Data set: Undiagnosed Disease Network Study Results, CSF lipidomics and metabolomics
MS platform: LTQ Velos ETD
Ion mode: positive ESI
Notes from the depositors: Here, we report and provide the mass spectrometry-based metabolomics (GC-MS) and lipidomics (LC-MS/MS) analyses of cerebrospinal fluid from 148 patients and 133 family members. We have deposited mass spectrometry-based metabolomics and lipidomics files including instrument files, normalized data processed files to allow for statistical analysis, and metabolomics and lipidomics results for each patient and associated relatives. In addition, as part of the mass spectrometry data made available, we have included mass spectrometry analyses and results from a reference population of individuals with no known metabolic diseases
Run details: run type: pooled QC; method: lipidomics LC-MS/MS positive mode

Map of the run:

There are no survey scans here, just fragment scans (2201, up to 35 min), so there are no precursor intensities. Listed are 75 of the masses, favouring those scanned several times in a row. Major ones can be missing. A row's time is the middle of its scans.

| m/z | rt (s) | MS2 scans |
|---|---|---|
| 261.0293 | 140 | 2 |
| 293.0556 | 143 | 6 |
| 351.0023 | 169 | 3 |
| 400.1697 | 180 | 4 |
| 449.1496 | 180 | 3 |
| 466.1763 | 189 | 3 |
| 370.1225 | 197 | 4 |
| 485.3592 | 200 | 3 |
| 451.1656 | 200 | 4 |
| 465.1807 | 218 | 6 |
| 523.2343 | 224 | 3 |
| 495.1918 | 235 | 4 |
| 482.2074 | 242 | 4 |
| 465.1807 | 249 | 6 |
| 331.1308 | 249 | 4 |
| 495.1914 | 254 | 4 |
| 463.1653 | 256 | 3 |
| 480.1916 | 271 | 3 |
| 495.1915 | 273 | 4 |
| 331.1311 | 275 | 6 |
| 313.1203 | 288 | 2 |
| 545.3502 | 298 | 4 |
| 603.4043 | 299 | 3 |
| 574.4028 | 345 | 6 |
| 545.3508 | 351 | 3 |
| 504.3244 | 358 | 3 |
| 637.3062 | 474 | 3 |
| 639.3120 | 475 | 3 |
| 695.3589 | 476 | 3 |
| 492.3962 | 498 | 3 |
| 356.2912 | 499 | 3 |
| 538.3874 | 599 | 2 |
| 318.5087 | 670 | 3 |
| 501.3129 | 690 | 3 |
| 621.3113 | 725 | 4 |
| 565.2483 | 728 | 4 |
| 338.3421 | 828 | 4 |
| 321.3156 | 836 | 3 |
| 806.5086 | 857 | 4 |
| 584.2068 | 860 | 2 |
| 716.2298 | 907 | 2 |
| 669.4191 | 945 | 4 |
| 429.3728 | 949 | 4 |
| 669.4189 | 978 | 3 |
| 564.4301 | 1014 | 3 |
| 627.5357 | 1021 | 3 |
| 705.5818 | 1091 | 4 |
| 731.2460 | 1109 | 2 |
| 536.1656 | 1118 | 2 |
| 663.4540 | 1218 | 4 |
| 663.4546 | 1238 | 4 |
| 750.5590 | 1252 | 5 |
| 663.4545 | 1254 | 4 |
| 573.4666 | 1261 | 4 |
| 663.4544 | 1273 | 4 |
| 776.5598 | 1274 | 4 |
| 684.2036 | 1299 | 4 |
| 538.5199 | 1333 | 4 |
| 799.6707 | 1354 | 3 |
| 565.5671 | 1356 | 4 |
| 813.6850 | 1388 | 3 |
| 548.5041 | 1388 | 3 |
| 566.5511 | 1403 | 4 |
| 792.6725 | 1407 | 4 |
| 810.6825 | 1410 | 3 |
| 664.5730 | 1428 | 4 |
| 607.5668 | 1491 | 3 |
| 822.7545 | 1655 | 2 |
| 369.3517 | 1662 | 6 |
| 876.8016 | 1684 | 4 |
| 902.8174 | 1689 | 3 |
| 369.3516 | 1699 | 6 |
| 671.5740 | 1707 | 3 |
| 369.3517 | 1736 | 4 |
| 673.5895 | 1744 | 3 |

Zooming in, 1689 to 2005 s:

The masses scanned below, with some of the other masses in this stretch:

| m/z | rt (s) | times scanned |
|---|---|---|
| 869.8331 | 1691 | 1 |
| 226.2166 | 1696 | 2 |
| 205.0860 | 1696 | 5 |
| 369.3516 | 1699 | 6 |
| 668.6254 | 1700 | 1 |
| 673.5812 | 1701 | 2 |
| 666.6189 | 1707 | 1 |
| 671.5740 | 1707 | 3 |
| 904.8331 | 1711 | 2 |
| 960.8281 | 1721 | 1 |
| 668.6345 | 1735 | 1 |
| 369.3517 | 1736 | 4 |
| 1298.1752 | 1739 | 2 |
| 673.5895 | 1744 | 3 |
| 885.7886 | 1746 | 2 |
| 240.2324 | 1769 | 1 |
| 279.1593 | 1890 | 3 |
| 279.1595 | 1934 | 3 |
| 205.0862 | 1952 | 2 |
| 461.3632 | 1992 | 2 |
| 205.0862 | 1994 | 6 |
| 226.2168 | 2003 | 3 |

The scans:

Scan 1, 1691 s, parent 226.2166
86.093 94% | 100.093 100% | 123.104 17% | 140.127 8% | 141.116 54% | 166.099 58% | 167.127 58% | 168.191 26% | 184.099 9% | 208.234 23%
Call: Best ion formula, uncertain: C14H28NO+. A better scan would help confirm this. Some main peaks are unassigned, so the spectrum may be mixed.

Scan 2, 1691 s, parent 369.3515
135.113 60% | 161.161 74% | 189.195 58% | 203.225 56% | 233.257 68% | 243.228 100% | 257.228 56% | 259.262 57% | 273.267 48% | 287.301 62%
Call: The ion is C27H45+. A better scan would help confirm this. Some main peaks are unassigned, so the spectrum may be mixed.

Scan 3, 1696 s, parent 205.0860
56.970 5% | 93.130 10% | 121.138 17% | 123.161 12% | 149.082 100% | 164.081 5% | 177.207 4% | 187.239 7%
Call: The ion is C12H13O3+. A better scan would help confirm this. Some main peaks are unassigned, so the spectrum may be mixed.

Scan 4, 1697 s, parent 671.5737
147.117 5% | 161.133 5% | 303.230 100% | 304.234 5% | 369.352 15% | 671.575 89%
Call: [M+Na]+ of C45H76O2. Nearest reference: CE 18:2; the fit is partial. Compound class: cholesteryl ester.
Assigned peaks: 671.575 C45H76NaO2+ precursor; 369.352 C27H45+; 303.230 C18H32NaO2+; 161.133 C12H17+

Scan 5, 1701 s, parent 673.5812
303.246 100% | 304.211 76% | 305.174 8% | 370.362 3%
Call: Best ion formula, uncertain: C45H76NaO2+. What was isolated is the M+2 isotope of that ion.

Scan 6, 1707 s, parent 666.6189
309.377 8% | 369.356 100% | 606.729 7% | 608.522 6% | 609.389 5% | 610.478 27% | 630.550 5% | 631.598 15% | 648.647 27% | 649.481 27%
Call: Appears at about the same time as scan 4, and together they fit one molecule, C45H76O2, as [M+Na]+ there and [M+NH4]+ here. So this ion is probably C45H80NO2+.

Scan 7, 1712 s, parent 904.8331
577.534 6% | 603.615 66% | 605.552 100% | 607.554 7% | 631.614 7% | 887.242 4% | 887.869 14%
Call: Best ion formula, uncertain: C57H110NO6+.
Assigned peaks: 605.552 C39H73O4+

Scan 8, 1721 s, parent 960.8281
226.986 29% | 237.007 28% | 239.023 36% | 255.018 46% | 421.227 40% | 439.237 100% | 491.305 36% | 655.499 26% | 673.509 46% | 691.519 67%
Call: No confident match or formula.

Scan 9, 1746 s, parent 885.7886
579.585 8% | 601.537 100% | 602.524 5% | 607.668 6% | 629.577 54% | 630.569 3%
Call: The ion is C55H106NaO6+. A better scan would help confirm this.

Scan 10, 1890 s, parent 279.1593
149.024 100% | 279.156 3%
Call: C16H23O4+; most likely C16H22O4 as [M+H]+. No structure assigned. Class: Benzene and substituted derivatives.
Possible structures for C16H22O4 [M+H]+ (probability): Dibutyl phthalate, CCCCOC(=O)c1ccccc1C(=O)OCCCC 34%; Diisobutyl phthalate, CC(C)COC(=O)c1ccccc1C(=O)OCC(C)C 7%; Octyl hydrogen phthalate, CCCCCCCCOC(=O)c1ccccc1C(=O)O 7%; something else 52%
Assigned peaks: 149.024 C8H5O3+

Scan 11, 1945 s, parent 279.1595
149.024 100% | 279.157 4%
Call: C16H23O4+; most likely C16H22O4 as [M+H]+. No structure assigned. Class: Benzene and substituted derivatives.
Possible structures for C16H22O4 [M+H]+ (probability): Dibutyl phthalate, CCCCOC(=O)c1ccccc1C(=O)OCCCC 34%; Diisobutyl phthalate, CC(C)COC(=O)c1ccccc1C(=O)OCC(C)C 7%; Octyl hydrogen phthalate, CCCCCCCCOC(=O)c1ccccc1C(=O)O 6%; something else 53%
Assigned peaks: 279.157 C16H23O4+ precursor; 149.024 C8H5O3+

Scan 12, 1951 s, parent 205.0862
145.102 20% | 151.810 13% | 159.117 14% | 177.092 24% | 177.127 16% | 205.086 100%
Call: The ion is C12H13O3+.
Assigned peaks: 205.086 C12H13O3+ precursor; 177.092 C11H13O2+ loss of CO

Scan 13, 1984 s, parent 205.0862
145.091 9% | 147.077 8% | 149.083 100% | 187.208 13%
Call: Best ion formula, uncertain: C12H13O3+. A better scan would help confirm this. Some main peaks are unassigned, so the spectrum may be mixed.

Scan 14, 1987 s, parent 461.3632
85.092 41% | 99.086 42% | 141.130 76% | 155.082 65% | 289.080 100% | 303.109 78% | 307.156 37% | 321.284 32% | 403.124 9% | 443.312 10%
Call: Best ion formula, uncertain: C29H49O4+. This ion alone may not settle the call. Some main peaks are unassigned, so the spectrum may be mixed.

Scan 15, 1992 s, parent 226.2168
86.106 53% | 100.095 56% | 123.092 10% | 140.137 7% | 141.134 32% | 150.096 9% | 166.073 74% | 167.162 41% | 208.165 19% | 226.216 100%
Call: Best ion formula, uncertain: C14H28NO+. A better scan would help confirm this. Some main peaks are unassigned, so the spectrum may be mixed.

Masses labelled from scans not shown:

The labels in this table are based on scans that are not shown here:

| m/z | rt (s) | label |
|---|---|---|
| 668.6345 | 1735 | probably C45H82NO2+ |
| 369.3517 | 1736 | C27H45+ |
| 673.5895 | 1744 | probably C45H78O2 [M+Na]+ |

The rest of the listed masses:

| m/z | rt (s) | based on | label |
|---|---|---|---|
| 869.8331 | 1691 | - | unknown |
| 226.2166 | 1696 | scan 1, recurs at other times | tentatively C14H28NO+ (the spectrum may be mixed) (perhaps background, or a peak's tail) |
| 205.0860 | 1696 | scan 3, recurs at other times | probably C12H13O3+ (the spectrum may be mixed) (perhaps background, or a peak's tail) |
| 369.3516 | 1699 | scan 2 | probably C27H45+ (the spectrum may be mixed) |
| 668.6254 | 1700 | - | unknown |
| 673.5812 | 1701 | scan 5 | perhaps an isotope peak of C45H76NaO2+ |
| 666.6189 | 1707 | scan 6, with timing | probably [M+NH4]+ of the molecule that gives 671.5740 (tentatively CE 18:2 or an isomer) |
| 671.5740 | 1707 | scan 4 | tentatively CE 18:2 or an isomer, C45H76O2 [M+Na]+ |
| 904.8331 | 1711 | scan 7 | tentatively C57H110NO6+ |
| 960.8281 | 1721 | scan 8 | unknown |
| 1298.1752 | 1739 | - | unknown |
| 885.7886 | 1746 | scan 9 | probably C55H106NaO6+ |
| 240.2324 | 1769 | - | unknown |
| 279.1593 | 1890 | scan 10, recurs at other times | probably C16H22O4 [M+H]+ (perhaps background, or a peak's tail) |
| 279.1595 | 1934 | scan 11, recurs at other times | probably C16H22O4 [M+H]+ (perhaps background, or a peak's tail) |
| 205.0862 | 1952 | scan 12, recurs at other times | C12H13O3+ (perhaps background, or a peak's tail) |
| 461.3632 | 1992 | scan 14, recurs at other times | tentatively C29H49O4+ (the spectrum may be mixed) (perhaps background, or a peak's tail) |
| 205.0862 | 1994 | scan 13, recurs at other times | tentatively C12H13O3+ (the spectrum may be mixed) (perhaps background, or a peak's tail) |
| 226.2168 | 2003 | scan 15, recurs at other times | tentatively C14H28NO+ (the spectrum may be mixed) (perhaps background, or a peak's tail) |

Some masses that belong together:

- At 1707 s, 2 masses probably come from one molecule, tentatively CE 18:2 or an isomer (C45H76O2): 671.5740 [M+Na]+ and 666.6189 [M+NH4]+.